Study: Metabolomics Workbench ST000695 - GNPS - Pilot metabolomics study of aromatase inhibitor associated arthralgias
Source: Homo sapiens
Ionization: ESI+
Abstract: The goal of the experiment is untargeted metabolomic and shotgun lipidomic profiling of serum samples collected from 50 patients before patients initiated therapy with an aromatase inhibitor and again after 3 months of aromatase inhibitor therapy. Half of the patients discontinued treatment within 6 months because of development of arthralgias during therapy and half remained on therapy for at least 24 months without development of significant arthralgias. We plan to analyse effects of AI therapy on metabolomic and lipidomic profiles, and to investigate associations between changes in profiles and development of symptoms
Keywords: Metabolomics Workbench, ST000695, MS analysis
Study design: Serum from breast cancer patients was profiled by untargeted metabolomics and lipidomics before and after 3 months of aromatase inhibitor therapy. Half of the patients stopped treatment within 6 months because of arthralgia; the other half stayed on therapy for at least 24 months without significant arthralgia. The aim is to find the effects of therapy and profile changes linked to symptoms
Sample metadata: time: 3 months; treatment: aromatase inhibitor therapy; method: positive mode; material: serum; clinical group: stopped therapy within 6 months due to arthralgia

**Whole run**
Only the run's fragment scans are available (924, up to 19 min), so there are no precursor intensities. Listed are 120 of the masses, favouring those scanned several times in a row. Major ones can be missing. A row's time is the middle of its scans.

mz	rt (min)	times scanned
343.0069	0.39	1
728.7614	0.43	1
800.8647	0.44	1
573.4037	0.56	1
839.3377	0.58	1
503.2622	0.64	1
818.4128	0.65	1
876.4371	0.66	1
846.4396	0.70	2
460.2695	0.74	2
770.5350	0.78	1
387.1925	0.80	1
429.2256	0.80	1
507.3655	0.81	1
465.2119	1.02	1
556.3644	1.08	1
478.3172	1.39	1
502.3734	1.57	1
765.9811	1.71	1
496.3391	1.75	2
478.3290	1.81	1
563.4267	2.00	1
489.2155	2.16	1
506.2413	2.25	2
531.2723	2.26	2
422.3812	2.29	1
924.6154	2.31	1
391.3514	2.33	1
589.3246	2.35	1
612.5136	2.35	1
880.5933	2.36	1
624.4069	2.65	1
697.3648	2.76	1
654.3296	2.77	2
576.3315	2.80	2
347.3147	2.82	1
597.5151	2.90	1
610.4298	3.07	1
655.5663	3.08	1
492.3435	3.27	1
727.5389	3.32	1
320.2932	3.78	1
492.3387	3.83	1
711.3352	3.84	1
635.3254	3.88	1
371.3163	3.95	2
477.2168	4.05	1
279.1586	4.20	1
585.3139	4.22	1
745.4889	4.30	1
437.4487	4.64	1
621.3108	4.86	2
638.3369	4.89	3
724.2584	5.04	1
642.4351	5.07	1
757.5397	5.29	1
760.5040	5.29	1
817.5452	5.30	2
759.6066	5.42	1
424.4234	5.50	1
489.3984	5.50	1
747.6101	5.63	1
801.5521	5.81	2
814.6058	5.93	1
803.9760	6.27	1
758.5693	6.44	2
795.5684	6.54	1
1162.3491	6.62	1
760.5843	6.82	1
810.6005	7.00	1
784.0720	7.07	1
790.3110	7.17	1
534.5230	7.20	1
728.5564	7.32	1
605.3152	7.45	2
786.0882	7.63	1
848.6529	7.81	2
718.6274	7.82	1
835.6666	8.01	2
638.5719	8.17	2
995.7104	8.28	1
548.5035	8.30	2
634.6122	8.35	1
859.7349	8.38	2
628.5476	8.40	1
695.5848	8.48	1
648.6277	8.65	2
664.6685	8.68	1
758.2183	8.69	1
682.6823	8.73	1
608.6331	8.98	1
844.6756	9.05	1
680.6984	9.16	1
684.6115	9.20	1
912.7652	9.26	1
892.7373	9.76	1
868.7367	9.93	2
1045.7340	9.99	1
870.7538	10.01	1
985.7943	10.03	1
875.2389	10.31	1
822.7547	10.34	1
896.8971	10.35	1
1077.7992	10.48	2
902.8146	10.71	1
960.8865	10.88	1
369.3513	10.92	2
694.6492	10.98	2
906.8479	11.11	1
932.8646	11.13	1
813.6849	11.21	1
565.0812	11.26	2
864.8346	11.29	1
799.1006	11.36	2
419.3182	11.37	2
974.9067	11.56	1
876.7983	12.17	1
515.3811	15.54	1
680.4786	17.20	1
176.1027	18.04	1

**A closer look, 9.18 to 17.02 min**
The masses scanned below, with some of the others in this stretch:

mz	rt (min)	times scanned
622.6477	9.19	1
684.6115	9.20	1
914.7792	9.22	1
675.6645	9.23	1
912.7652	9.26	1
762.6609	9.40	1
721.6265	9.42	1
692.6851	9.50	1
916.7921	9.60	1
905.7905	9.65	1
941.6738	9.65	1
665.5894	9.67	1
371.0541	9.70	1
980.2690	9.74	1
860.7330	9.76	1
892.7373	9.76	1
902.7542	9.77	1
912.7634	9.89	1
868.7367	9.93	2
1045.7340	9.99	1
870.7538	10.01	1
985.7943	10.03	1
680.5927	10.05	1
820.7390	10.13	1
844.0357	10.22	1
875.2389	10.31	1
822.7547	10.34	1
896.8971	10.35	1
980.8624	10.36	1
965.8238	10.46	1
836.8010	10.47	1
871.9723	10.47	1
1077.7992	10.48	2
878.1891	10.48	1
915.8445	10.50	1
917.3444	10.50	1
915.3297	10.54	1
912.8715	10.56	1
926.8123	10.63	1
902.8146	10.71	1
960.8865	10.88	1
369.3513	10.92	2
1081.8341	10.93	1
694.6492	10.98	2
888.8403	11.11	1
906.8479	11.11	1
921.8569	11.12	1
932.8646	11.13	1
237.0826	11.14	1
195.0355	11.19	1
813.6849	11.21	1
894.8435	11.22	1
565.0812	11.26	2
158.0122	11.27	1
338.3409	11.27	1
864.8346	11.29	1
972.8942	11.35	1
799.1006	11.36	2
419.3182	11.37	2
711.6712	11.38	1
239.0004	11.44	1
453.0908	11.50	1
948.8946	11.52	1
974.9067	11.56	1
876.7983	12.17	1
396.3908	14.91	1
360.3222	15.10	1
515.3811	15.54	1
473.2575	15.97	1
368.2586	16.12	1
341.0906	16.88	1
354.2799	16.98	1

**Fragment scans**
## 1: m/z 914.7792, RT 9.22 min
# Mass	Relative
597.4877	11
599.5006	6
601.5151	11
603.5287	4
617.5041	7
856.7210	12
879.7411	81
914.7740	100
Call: C57H104NO7+; most likely C57H100O7 as [M+NH4]+. No structure assigned.
Assigned peaks: m/z 914.7740 C57H104NO7+ (precursor); m/z 879.7411 C57H99O6+ loss of H2O + NH3; m/z 601.5151 C39H69O4+; m/z 599.5006 C39H67O4+; m/z 597.4877 C39H65O4+

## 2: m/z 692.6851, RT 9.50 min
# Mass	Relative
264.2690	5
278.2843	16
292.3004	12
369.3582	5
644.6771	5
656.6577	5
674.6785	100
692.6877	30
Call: Precursor loses H2O to 674.6785. Candidate ion formulas, none certain: C45H90NO3+ 0.86. If right, neutral C45H89NO3, [M+H]+. Under C45H90NO3+: assigned ions: 674.6785 C45H88NO2+, 292.3004 C20H38N+, 278.2843 C19H36N+, 264.2690 C18H34N+.

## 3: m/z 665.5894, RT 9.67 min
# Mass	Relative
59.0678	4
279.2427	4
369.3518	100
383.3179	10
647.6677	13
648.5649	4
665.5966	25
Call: A weak lead: CE 18:2;O, C45H76O3, [M+H]+.
Assigned peaks: m/z 369.3518 C27H45+

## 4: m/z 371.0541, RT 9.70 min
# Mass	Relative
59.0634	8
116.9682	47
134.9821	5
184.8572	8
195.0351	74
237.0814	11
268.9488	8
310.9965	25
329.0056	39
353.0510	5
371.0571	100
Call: Reads as metal adduct ion.

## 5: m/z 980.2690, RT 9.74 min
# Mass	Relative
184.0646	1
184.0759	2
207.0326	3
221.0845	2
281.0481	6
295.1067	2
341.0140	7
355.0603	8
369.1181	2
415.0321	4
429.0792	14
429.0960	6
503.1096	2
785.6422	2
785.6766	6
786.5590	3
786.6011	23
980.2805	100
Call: Reads as siloxane background ion. This scan alone may not settle the call.

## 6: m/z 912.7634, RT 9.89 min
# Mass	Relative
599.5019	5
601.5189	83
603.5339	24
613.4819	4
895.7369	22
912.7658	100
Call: Best ion formula, uncertain: C57H102NO7+.
Assigned peaks: m/z 912.7658 C57H102NO7+ (precursor); m/z 895.7369 C57H99O7+ loss of NH3; m/z 613.4819 C39H65O5+; m/z 603.5339 C39H71O4+; m/z 601.5189 C39H69O4+; m/z 599.5019 C39H67O4+

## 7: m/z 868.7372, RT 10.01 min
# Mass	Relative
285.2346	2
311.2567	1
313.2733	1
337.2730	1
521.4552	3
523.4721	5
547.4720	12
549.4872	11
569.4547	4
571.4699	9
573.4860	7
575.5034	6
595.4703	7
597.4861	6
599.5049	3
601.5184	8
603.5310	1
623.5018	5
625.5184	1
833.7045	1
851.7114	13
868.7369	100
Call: triacylglycerol; TG 52:6; C55H94O6; [M+NH4]+. Only the total of carbons and double bonds is known.
Assigned peaks: m/z 868.7369 C55H98NO6+ (precursor); m/z 851.7114 C55H95O6+ loss of NH3; m/z 833.7045 C55H93O5+ loss of H2O + NH3; m/z 625.5184 C41H69O4+; m/z 623.5018 C41H67O4+; m/z 603.5310 C39H71O4+; m/z 601.5184 C39H69O4+; m/z 599.5049 C39H67O4+; m/z 597.4861 C39H65O4+; m/z 595.4703 C39H63O4+; m/z 575.5034 C37H67O4+; m/z 573.4860 C37H65O4+; m/z 571.4699 C37H63O4+; m/z 569.4547 C37H61O4+; m/z 549.4872 C35H65O4+; m/z 547.4720 C35H63O4+; m/z 523.4721 C33H63O4+; m/z 521.4552 C33H61O4+; m/z 337.2730 C21H37O3+; m/z 313.2733 C19H37O3+; m/z 311.2567 C19H35O3+

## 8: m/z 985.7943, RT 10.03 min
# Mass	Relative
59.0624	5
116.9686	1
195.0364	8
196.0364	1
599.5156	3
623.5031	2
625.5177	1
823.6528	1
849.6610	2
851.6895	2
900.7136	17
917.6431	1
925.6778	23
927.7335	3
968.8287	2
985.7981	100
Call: Composition C63H105N2O6+; not identified further. Another ion of the same compound would help confirm this.

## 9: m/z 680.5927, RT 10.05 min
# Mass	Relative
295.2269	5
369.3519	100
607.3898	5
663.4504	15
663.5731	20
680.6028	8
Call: C45H78NO3+; most likely C45H74O3 as [M+NH4]+. No structure assigned.
Assigned peaks: m/z 680.6028 C45H78NO3+ (precursor); m/z 663.5731 C45H75O3+ loss of NH3; m/z 369.3519 C27H45+; m/z 295.2269 C18H31O3+

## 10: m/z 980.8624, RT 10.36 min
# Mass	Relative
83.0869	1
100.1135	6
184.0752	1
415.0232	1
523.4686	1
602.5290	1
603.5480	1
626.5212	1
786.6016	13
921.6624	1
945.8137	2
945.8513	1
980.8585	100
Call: By mass alone: 100.1135 C6H14N+, 83.0869 C6H11+.

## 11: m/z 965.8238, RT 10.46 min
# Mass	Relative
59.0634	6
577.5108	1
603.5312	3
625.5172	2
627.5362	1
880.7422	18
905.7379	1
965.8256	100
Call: Best ion formula, uncertain: C61H109N2O6+. Another ion of the same compound would help confirm this.
Assigned peaks: m/z 965.8256 C61H109N2O6+ (precursor); m/z 880.7422 C56H98NO6+ loss of C5H11N

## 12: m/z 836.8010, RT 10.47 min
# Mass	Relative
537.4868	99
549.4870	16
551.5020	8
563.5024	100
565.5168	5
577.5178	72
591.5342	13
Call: Best ion formula, uncertain: C53H106NO5+.

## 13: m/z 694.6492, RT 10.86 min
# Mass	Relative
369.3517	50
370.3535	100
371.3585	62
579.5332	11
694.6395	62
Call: Level 3: CE 20:2 | C47H80O2 | [M+NH4]+.
Assigned peaks: m/z 369.3517 C27H45+

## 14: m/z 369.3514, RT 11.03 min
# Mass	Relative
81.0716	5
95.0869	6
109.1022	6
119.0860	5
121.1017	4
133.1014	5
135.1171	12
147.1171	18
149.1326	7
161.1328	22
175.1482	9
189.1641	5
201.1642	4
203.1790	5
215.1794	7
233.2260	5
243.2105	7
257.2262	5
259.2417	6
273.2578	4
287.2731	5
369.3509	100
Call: Composition C27H45+; not identified further.
Assigned peaks: m/z 369.3509 C27H45+ (precursor); m/z 287.2731 C21H35+ loss of C6H10; m/z 273.2578 C20H33+ loss of C7H12; m/z 259.2417 C19H31+; m/z 257.2262 C19H29+; m/z 243.2105 C18H27+; m/z 233.2260 C17H29+; m/z 215.1794 C16H23+; m/z 203.1790 C15H23+; m/z 201.1642 C15H21+; m/z 189.1641 C14H21+; m/z 175.1482 C13H19+; m/z 161.1328 C12H17+; m/z 149.1326 C11H17+; m/z 147.1171 C11H15+; m/z 135.1171 C10H15+; m/z 133.1014 C10H13+; m/z 121.1017 C9H13+; m/z 119.0860 C9H11+; m/z 109.1022 C8H13+; m/z 95.0869 C7H11+

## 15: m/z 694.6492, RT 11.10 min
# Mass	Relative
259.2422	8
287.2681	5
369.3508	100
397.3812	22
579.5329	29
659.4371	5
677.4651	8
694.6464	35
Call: Composition C47H84NO2+; not identified further. Class: Steroids and steroid derivatives.
Assigned peaks: m/z 694.6464 C47H84NO2+ (precursor); m/z 397.3812 C29H49+; m/z 369.3508 C27H45+; m/z 259.2422 C19H31+

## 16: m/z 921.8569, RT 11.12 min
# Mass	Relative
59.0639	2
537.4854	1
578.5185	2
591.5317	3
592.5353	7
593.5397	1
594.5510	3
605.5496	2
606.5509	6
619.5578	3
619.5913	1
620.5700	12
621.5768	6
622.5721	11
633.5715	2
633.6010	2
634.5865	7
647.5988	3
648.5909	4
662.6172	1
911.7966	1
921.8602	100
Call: Best ion formula, uncertain: C57H113N2O6+. Another ion of the same compound would help confirm this.
Assigned peaks: m/z 921.8602 C57H113N2O6+ (precursor); m/z 648.5909 C41H78NO4+; m/z 622.5721 C39H76NO4+; m/z 621.5768 C40H77O4+; m/z 619.5578 C35H75N2O6+; m/z 606.5509 C38H72NO4+; m/z 594.5510 C37H72NO4+; m/z 592.5353 C37H70NO4+; m/z 578.5185 C36H68NO4+; m/z 537.4854 C34H65O4+

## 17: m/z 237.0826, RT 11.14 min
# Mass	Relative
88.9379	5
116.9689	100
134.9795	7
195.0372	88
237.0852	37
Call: Reads as inorganic or metal-containing ion.

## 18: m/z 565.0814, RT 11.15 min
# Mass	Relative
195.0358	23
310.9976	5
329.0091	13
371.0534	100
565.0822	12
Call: Candidate ion formulas, none certain: C16H27N2O16P2+ 0.28.

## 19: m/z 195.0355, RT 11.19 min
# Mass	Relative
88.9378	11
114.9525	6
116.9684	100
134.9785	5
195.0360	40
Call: Reads as inorganic or metal-containing ion.

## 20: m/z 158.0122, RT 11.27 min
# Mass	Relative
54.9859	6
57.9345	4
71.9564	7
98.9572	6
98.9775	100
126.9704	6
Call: Reads as inorganic or metal-containing ion. This scan alone may not settle the call.

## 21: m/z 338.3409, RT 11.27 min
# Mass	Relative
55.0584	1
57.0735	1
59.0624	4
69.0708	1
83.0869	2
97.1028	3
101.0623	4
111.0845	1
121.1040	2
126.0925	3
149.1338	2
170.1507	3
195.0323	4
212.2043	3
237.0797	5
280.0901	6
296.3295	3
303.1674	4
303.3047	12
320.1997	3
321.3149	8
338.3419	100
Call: C22H44NO+; most likely C22H43NO as [M+H]+. No structure assigned.

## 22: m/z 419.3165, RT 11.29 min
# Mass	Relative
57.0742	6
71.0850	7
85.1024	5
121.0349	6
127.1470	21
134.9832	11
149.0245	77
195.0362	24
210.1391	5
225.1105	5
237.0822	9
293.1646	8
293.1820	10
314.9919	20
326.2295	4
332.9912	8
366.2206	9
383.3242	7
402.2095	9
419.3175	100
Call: C26H43O4+; most likely C26H42O4 as [M+H]+. No structure assigned.

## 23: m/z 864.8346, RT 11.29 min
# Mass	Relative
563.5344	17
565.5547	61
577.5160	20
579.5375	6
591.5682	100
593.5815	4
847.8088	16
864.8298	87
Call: Precursor loses NH3 to 847.8088. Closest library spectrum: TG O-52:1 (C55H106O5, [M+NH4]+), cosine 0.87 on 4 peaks; too weak to name it.

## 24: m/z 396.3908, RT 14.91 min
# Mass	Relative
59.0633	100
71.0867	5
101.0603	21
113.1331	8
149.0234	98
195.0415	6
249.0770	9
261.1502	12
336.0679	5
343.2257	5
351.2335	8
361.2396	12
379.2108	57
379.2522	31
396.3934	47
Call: By mass alone: 113.1331 C8H17+, 71.0867 C5H11+.

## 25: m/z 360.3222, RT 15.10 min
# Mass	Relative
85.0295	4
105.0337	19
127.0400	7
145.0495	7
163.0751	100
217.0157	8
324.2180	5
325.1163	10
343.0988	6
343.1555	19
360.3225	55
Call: Composition C22H43NNaO+; not identified further. Another ion of the same compound would help confirm this. Some main peaks are unassigned, so the spectrum may be mixed.

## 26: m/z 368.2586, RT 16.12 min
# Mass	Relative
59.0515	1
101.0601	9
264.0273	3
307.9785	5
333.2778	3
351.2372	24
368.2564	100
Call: Candidate ion formulas, none certain: C21H38NO2S+ 0.12.

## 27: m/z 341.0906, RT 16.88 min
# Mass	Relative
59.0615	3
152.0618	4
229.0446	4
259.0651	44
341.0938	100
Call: By mass alone: 59.0615 C2H7N2+. Candidate ion formulas, none certain: C13H17N4O5S+ 0.34.

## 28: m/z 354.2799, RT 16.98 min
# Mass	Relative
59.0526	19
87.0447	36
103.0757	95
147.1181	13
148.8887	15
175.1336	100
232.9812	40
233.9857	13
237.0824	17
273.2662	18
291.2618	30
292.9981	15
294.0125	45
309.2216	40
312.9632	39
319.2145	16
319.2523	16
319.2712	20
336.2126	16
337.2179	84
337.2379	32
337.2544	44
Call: Precursor loses NH3 to 337.2544, C2H7N to 309.2216. By mass alone: 147.1181 C11H15+, 87.0447 C4H7O2+.

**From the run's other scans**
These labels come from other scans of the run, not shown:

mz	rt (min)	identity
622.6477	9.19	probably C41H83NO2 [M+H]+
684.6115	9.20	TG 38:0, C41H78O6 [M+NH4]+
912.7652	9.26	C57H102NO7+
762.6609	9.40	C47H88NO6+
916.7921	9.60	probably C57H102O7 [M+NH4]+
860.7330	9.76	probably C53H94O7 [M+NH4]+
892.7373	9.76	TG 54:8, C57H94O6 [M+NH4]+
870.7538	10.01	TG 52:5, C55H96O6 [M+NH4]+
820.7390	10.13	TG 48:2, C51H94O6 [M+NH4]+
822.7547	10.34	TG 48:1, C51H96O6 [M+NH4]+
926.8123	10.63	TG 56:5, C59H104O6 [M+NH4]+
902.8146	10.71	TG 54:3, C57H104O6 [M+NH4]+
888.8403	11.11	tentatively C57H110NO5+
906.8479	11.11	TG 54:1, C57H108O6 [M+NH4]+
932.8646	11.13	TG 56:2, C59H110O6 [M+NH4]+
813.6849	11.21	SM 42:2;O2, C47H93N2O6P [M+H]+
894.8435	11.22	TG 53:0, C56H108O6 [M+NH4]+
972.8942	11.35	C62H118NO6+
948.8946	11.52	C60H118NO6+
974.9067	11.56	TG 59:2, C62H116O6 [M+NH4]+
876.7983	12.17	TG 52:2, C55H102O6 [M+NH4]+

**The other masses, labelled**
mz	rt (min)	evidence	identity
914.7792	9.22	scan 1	probably C57H100O7 [M+NH4]+
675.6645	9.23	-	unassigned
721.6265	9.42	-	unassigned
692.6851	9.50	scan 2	unassigned
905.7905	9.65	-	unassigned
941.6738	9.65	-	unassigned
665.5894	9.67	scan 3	tentatively CE 18:2;O, C45H76O3 [M+H]+
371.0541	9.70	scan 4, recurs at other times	probably a metal adduct ion (perhaps background, or a peak's tail)
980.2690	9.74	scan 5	probably a siloxane background ion
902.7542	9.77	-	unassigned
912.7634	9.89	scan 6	tentatively C57H102NO7+
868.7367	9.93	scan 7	TG 52:6, C55H94O6 [M+NH4]+
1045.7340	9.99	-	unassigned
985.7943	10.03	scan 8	probably C63H105N2O6+
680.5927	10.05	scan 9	probably C45H74O3 [M+NH4]+
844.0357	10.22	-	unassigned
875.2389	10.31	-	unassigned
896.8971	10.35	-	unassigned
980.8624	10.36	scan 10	unassigned
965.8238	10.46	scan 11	tentatively C61H109N2O6+
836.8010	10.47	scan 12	tentatively C53H106NO5+
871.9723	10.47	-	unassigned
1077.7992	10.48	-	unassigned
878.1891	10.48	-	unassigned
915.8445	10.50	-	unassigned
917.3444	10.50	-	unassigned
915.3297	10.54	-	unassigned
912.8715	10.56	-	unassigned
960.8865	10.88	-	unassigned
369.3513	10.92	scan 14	C27H45+
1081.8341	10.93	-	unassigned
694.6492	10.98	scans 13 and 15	CE 20:2, C47H80O2 [M+NH4]+
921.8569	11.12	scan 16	tentatively C57H113N2O6+
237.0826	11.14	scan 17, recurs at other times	probably an inorganic or metal-containing ion (perhaps background, or a peak's tail)
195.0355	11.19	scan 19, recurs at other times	probably an inorganic or metal-containing ion (perhaps background, or a peak's tail)
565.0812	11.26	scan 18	unassigned
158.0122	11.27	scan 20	probably an inorganic or metal-containing ion
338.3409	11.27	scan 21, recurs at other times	probably C22H43NO [M+H]+ (perhaps background, or a peak's tail)
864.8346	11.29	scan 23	unassigned
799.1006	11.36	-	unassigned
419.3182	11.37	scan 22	probably C26H42O4 [M+H]+
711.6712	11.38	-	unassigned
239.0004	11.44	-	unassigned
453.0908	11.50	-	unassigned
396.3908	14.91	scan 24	unassigned
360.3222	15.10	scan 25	probably C22H43NNaO+ (the spectrum may be mixed)
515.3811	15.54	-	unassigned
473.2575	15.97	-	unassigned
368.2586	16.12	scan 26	unassigned
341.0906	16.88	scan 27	unassigned
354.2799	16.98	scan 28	unassigned